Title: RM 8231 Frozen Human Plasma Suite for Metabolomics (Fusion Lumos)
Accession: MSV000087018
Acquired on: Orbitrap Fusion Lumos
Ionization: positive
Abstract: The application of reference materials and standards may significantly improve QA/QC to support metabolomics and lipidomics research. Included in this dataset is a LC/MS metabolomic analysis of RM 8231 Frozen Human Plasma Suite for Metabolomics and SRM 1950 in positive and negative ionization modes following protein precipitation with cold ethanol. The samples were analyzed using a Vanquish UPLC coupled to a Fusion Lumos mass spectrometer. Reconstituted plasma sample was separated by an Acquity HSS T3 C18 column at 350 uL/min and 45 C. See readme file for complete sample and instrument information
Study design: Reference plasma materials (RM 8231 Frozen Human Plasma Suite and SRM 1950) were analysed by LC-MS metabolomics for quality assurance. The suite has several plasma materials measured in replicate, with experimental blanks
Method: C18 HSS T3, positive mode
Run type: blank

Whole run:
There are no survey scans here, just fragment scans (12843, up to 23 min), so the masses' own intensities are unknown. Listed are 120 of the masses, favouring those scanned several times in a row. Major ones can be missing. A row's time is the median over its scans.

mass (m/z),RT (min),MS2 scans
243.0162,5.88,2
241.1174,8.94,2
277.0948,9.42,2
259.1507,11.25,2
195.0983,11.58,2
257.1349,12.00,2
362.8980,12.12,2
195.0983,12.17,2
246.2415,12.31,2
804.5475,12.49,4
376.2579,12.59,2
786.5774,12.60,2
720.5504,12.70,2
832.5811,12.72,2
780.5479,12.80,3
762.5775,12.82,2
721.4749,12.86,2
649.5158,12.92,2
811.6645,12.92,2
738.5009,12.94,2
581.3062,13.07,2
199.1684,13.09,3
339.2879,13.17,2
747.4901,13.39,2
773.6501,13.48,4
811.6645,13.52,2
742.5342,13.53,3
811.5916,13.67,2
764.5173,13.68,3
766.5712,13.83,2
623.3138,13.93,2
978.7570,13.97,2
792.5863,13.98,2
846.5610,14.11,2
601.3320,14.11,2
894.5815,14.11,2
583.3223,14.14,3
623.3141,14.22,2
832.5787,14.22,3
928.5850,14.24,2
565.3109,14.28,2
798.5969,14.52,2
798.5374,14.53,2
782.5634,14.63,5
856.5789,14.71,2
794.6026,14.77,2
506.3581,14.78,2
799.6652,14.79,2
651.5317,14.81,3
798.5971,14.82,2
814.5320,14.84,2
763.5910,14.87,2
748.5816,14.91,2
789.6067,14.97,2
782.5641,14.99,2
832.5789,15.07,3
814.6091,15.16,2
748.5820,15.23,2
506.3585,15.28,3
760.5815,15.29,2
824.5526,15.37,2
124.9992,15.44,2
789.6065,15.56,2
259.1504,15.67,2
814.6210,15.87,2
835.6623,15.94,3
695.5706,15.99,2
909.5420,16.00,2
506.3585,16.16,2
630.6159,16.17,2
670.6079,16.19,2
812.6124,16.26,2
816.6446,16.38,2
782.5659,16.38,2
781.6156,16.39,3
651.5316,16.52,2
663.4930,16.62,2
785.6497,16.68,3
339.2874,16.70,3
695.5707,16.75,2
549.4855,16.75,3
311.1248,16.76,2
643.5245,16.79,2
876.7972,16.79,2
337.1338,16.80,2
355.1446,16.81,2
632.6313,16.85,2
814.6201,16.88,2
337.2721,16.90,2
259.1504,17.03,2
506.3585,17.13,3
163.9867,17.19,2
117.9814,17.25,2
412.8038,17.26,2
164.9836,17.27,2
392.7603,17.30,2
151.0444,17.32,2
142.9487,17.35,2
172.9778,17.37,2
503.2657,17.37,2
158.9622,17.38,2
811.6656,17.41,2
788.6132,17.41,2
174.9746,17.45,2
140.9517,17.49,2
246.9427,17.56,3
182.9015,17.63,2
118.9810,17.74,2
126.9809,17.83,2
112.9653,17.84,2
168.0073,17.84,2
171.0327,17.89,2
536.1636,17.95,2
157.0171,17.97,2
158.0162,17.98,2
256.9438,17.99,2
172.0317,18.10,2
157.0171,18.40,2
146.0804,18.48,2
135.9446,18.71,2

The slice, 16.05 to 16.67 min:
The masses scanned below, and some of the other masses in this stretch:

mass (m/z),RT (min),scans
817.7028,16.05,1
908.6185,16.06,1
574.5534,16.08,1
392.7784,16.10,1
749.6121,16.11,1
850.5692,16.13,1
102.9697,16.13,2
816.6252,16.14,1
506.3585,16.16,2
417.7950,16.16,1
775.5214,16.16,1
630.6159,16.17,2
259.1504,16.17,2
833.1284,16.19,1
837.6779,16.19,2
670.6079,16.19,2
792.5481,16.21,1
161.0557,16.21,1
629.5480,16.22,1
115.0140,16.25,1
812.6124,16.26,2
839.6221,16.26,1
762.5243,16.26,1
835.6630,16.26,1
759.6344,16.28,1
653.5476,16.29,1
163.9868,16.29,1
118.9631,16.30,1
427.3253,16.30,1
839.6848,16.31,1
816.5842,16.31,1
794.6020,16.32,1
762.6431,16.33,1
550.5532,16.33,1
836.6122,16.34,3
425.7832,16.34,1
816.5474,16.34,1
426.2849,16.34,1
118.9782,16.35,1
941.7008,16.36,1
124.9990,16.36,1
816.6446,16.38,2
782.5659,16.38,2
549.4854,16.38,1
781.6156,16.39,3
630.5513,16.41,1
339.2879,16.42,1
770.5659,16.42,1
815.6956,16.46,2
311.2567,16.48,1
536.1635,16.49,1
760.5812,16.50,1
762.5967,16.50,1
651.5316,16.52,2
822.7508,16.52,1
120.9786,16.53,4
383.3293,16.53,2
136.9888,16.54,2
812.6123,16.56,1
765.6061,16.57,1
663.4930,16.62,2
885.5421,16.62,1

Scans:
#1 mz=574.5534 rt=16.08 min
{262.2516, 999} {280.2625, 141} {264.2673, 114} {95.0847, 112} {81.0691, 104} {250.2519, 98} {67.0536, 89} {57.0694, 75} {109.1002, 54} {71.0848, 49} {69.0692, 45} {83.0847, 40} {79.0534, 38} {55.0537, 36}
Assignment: C38H72NO2+; most likely C38H73NO3 as [M+H-H2O]+. No structure assigned.
Peaks:
- 280.2625: C18H34NO+
- 264.2673: C18H34N+
- 262.2516: C18H32N+
- 250.2519: C17H32N+
- 109.1002: C8H13+
- 95.0847: C7H11+
- 83.0847: C6H11+
- 81.0691: C6H9+
- 71.0848: C5H11+
- 69.0692: C5H9+
- 67.0536: C5H7+
- 57.0694: C4H9+

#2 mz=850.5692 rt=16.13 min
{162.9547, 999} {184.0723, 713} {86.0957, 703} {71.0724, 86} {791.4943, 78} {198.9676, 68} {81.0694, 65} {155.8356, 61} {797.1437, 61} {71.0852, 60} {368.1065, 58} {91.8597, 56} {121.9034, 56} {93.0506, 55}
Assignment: By mass alone: 86.0957 C5H12N+, 81.0694 C6H9+, 71.0852 C5H11+.

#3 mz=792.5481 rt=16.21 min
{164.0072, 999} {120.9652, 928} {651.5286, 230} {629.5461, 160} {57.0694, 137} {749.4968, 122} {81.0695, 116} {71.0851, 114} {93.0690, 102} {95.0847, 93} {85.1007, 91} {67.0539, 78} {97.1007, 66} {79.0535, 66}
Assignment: C43H80NNaO8P+; most likely C43H80NO8P as [M+Na]+. No structure assigned. Likely class: Glycerophospholipids.
Peaks:
- 629.5461: C41H73O4+
- 164.0072: C2H8NNaO4P+
- 97.1007: C7H13+
- 95.0847: C7H11+
- 93.0690: C7H9+
- 85.1007: C6H13+
- 81.0695: C6H9+
- 79.0535: C6H7+
- 71.0851: C5H11+
- 67.0539: C5H7+
- 57.0694: C4H9+

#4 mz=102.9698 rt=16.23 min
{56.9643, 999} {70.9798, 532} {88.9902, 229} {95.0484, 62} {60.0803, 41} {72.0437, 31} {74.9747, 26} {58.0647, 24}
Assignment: Probably not a sample metabolite as such: calcium adduct ion, CaCH3O3+.

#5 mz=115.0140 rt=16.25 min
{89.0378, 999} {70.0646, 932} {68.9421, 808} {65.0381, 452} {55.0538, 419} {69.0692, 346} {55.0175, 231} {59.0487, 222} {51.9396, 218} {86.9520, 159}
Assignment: Unassigned.

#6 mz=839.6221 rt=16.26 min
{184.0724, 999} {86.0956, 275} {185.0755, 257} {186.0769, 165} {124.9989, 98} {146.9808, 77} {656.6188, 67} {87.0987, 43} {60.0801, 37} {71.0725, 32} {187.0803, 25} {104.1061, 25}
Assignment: Tentative composition C45H89N2NaO8P+. Another ion of the same compound would help confirm this.
Peaks:
- 146.9808: C2H5NaO4P+
- 86.0956: C5H12N+

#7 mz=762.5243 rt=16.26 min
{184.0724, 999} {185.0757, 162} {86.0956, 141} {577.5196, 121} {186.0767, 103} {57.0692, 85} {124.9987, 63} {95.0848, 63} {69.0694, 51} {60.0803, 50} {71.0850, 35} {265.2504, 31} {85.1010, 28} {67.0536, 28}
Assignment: C40H77NO10P+; most likely C40H76NO10P as [M+H]+. No structure assigned.
Peaks:
- 184.0724: C5H15NO4P+
- 124.9987: C2H6O4P+
- 95.0848: C7H11+
- 86.0956: C5H12N+
- 69.0694: C5H9+
- 60.0803: C3H10N+
- 57.0692: C4H9+

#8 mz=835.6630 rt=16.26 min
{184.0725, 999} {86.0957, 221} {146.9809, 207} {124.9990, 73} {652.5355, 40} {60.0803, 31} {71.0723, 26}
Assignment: Tentative composition C47H93N2NaO6P+.
Peaks:
- 146.9809: C2H5NaO4P+
- 86.0957: C5H12N+

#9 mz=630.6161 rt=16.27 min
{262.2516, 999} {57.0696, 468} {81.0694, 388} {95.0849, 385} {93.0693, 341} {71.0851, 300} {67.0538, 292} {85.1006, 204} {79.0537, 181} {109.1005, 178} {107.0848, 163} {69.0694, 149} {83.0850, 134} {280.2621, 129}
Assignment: A weak lead: Cer 42:2;O2, C42H81NO3, [M+H-H2O]+.
Peaks:
- 280.2621: C18H34NO+
- 262.2516: C18H32N+
- 109.1005: C8H13+
- 107.0848: C8H11+
- 95.0849: C7H11+
- 93.0693: C7H9+
- 85.1006: C6H13+
- 83.0850: C6H11+
- 81.0694: C6H9+
- 79.0537: C6H7+
- 71.0851: C5H11+
- 69.0694: C5H9+
- 67.0538: C5H7+
- 57.0696: C4H9+

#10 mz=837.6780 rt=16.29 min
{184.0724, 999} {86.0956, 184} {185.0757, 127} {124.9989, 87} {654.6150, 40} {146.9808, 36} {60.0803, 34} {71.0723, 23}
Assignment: Tentative composition C47H95N2NaO6P+. A better scan would help confirm this.
Peaks:
- 86.0956: C5H12N+

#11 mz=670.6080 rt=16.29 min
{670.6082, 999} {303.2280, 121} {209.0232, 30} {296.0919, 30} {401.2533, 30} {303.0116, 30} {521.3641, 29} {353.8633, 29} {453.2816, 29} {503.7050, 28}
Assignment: The ion is C42H81NNaO3+. Another ion of the same compound would help confirm this.

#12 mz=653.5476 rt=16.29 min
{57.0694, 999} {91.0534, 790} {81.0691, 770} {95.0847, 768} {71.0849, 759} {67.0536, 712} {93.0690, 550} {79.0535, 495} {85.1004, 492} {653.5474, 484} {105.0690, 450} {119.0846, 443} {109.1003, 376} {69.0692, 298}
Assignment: C43H73O4+; most likely C43H74O5 as [M+H-H2O]+. No structure assigned. Likely class: Glycerolipids.
Peaks:
- 653.5474: C43H73O4+ (precursor)
- 119.0846: C9H11+
- 109.1003: C8H13+
- 105.0690: C8H9+
- 95.0847: C7H11+
- 93.0690: C7H9+
- 91.0534: C7H7+
- 85.1004: C6H13+
- 81.0691: C6H9+
- 79.0535: C6H7+
- 71.0849: C5H11+
- 69.0692: C5H9+
- 67.0536: C5H7+
- 57.0694: C4H9+

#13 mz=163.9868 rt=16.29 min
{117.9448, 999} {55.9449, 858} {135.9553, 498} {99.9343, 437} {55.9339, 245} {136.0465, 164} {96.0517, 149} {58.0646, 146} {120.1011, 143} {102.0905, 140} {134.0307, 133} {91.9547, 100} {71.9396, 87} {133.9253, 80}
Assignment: Reads as inorganic or metal-containing ion.

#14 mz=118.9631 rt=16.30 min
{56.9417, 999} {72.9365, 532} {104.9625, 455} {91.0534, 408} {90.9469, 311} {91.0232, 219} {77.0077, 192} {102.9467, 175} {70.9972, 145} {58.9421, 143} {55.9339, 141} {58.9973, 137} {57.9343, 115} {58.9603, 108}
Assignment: Reads as inorganic or metal-containing ion.

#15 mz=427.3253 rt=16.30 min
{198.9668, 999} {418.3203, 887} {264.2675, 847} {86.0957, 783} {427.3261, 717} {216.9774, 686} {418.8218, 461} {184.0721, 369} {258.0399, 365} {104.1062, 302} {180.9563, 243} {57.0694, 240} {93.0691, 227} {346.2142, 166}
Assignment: By mass alone: 104.1062 C5H14NO+, 93.0691 C7H9+, 86.0957 C5H12N+, 57.0694 C4H9+.

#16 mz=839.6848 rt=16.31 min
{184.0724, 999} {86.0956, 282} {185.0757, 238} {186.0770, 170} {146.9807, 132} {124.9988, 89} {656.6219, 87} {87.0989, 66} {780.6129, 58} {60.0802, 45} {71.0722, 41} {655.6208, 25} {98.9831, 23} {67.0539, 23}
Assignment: Tentative composition C47H95N2NaO6P+. What was isolated is the M+2 isotope of that ion.

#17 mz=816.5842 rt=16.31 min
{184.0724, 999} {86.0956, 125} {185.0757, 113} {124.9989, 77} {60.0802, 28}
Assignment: Tentative composition C46H84NNaO7P+.
Peaks:
- 86.0956: C5H12N+

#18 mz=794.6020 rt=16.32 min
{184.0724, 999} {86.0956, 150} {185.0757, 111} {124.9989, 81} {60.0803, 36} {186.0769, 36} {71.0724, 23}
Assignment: Level 3: PC O-38:5 | C46H84NO7P | [M+H]+.
Peaks:
- 184.0724: C5H15NO4P+
- 124.9989: C2H6O4P+
- 86.0956: C5H12N+

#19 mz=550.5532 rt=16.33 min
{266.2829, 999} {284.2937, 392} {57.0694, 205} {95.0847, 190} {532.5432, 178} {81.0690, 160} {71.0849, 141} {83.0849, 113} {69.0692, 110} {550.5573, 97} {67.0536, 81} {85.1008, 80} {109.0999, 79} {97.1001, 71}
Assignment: The ion is C36H72NO2+.
Peaks:
- 550.5573: C36H72NO2+ (precursor)
- 532.5432: C36H70NO+ (H2O lost)
- 284.2937: C18H38NO+
- 266.2829: C18H36N+
- 109.0999: C8H13+
- 97.1001: C7H13+
- 95.0847: C7H11+
- 85.1008: C6H13+
- 83.0849: C6H11+
- 81.0690: C6H9+
- 71.0849: C5H11+
- 69.0692: C5H9+
- 67.0536: C5H7+
- 57.0694: C4H9+

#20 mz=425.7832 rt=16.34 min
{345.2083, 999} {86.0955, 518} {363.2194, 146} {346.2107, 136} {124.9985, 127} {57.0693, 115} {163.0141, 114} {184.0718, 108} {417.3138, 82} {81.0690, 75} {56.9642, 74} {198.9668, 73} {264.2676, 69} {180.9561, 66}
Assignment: By mass alone: 86.0955 C5H12N+, 81.0690 C6H9+, 57.0693 C4H9+.

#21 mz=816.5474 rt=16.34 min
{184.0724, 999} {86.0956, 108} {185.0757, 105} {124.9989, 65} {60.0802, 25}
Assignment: The ion is C45H80NNaO8P+. Another ion of the same compound would help confirm this.
Peaks:
- 86.0956: C5H12N+

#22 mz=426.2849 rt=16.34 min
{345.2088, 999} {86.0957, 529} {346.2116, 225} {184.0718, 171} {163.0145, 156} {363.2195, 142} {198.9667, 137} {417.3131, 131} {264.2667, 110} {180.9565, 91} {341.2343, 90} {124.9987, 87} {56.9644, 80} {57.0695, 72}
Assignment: By mass alone: 86.0957 C5H12N+, 57.0695 C4H9+.

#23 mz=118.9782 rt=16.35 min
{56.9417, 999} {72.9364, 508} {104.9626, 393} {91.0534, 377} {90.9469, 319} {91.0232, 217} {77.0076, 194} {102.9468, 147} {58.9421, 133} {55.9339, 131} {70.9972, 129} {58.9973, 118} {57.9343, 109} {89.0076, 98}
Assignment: Probably not a sample metabolite as such: iron adduct ion, FeC2H7O2+.

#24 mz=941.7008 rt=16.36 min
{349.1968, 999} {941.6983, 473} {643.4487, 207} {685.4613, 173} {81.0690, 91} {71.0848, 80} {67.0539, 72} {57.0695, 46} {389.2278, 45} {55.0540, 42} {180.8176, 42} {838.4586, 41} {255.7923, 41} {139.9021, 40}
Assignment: Tentative composition C55H98NaO10+.
Peaks:
- 941.6983: C55H98NaO10+ (precursor)
- 685.4613: C39H66NaO8+
- 643.4487: C37H64NaO7+
- 81.0690: C6H9+
- 71.0848: C5H11+
- 67.0539: C5H7+
- 57.0695: C4H9+
- 55.0540: C4H7+

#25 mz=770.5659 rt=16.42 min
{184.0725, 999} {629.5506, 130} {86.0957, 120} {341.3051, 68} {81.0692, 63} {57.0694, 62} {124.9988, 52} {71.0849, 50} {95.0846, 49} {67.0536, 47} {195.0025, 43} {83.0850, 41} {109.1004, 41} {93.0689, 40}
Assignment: The ion is C43H81NO8P+.
Peaks:
- 184.0725: C5H15NO4P+
- 124.9988: C2H6O4P+
- 109.1004: C8H13+
- 95.0846: C7H11+
- 93.0689: C7H9+
- 86.0957: C5H12N+
- 83.0850: C6H11+
- 81.0692: C6H9+
- 71.0849: C5H11+
- 67.0536: C5H7+
- 57.0694: C4H9+

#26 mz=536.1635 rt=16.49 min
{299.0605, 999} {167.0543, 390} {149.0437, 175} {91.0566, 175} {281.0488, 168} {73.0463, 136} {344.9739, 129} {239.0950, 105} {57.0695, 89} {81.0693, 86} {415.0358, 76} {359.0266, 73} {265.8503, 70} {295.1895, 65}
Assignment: By mass alone: 81.0693 C6H9+, 57.0695 C4H9+.

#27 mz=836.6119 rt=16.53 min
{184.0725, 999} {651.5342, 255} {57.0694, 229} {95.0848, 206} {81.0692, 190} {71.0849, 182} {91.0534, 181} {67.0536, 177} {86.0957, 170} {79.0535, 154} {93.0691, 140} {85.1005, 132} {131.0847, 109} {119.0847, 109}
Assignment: C48H87NO8P+; most likely C48H86NO8P as [M+H]+. No structure assigned.
Peaks:
- 651.5342: C46H69NO+•
- 184.0725: C5H15NO4P+
- 131.0847: C10H11+
- 119.0847: C9H11+
- 95.0848: C7H11+
- 93.0691: C7H9+
- 91.0534: C7H7+
- 86.0957: C5H12N+
- 85.1005: C6H13+
- 81.0692: C6H9+
- 79.0535: C6H7+
- 71.0849: C5H11+
- 67.0536: C5H7+
- 57.0694: C4H9+

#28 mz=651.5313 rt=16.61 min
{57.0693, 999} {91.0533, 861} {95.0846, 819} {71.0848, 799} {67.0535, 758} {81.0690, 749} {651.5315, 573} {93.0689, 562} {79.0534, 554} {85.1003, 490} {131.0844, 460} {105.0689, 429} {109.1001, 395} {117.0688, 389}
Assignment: Tentative composition C43H71O4+.
Peaks:
- 651.5315: C43H71O4+ (precursor)
- 131.0844: C10H11+
- 117.0688: C9H9+
- 109.1001: C8H13+
- 105.0689: C8H9+
- 95.0846: C7H11+
- 93.0689: C7H9+
- 91.0533: C7H7+
- 85.1003: C6H13+
- 81.0690: C6H9+
- 79.0534: C6H7+
- 71.0848: C5H11+
- 67.0535: C5H7+
- 57.0693: C4H9+

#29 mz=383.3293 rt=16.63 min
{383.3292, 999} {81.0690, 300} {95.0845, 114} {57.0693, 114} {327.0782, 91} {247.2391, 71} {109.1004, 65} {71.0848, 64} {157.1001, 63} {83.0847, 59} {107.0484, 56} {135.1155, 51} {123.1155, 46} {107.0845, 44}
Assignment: [M+H]+ of C27H42O; a weak lead is 3,5-cholestadien-7-one, CC(C)CCCC(C)C1CCC2C3C(=O)C=C4C=CCCC4(C)C3CCC12C or something close to it. Likely class: Steroids and steroid derivatives.
Peaks:
- 383.3292: C27H43O+ (precursor)
- 247.2391: C18H31+
- 157.1001: C12H13+
- 135.1155: C10H15+
- 123.1155: C9H15+
- 109.1004: C8H13+
- 107.0845: C8H11+
- 107.0484: C7H7O+
- 95.0845: C7H11+
- 83.0847: C6H11+
- 81.0690: C6H9+
- 71.0848: C5H11+
- 57.0693: C4H9+
Structure candidates for C27H42O [M+H]+, most likely first:
- 0.41 3,5-cholestadien-7-one, CC(C)CCCC(C)C1CCC2C3C(=O)C=C4C=CCCC4(C)C3CCC12C
- 0.20 CC(C)CCCC(C)C1CCC2C3=CC=C4CC(=O)CCC4(C)C3CCC21C
- 0.06 CC(C)CCCC(C)C1CCC2C3=CC(=O)C4CC=CCC4(C)C3CCC21C
- 0.33 none of these

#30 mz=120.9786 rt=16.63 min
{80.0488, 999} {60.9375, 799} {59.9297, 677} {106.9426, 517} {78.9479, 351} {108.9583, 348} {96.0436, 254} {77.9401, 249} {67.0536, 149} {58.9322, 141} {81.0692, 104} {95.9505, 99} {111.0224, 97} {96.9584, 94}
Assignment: Reads as inorganic or metal-containing ion. A better scan would help confirm this.

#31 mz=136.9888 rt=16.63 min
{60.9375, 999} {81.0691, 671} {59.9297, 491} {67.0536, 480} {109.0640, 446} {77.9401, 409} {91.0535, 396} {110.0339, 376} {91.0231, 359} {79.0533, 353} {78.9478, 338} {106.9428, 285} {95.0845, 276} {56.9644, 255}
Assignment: Not annotated.

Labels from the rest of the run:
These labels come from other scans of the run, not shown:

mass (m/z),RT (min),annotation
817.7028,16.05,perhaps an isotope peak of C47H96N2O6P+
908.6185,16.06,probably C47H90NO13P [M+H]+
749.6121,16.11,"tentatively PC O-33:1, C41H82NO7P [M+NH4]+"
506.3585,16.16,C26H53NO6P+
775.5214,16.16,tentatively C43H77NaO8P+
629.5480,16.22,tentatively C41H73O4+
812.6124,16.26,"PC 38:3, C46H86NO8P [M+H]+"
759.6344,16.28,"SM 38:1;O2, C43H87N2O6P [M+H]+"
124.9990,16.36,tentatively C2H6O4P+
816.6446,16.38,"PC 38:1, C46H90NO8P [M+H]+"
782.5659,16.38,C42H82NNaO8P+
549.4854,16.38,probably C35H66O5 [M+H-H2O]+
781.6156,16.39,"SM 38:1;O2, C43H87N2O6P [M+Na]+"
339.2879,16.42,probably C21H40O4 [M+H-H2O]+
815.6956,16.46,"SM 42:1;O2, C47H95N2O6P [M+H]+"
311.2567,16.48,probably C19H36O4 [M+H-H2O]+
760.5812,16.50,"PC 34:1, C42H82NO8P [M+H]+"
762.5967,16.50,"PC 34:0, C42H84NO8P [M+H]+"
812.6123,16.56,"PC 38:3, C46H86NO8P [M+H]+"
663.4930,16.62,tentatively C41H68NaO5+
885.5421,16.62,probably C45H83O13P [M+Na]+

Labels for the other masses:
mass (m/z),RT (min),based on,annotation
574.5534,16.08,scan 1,probably C38H73NO3 [M+H-H2O]+
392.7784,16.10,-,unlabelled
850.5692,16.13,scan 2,unlabelled
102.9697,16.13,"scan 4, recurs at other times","probably a calcium adduct ion (perhaps background, or a peak's tail)"
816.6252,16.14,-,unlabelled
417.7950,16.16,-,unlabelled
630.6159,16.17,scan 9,"tentatively Cer 42:2;O2, C42H81NO3 [M+H-H2O]+"
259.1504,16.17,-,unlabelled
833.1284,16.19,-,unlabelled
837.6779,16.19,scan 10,tentatively C47H95N2NaO6P+
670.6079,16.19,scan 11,probably C42H81NNaO3+
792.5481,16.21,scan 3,probably C43H80NO8P [M+Na]+
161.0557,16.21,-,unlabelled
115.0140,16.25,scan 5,unlabelled
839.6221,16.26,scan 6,tentatively C45H89N2NaO8P+
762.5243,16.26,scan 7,probably C40H76NO10P [M+H]+
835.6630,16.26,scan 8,tentatively C47H93N2NaO6P+
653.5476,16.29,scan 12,probably C43H74O5 [M+H-H2O]+
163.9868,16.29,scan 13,probably an inorganic or metal-containing ion
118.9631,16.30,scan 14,probably an inorganic or metal-containing ion
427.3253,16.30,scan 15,unlabelled
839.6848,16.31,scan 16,perhaps an isotope peak of C47H95N2NaO6P+
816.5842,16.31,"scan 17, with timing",probably [M+Na]+ of the molecule that gives 794.6020 (PC O-38:5)
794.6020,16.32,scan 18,"PC O-38:5, C46H84NO7P [M+H]+"
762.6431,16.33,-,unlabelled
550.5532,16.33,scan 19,C36H72NO2+
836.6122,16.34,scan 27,probably C48H86NO8P [M+H]+
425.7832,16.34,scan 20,unlabelled
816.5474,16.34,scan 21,probably C45H80NNaO8P+
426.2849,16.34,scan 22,unlabelled
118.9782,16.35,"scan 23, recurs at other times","probably an iron adduct ion (perhaps background, or a peak's tail)"
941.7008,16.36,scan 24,tentatively C55H98NaO10+
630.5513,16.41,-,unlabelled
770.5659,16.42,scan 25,C43H81NO8P+
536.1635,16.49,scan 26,unlabelled
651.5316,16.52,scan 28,tentatively C43H71O4+
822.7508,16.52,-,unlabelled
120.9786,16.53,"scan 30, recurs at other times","probably an inorganic or metal-containing ion (perhaps background, or a peak's tail)"
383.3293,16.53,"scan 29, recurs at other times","tentatively 3,5-cholestadien-7-one or an isomer, C27H42O [M+H]+ (perhaps background, or a peak's tail)"
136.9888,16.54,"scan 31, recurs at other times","unlabelled (perhaps background, or a peak's tail)"
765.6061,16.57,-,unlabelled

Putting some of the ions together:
- At 16.32 min, 2 masses probably come from one molecule, PC O-38:5 (C46H84NO7P): 794.6020 [M+H]+ and 816.5842 [M+Na]+.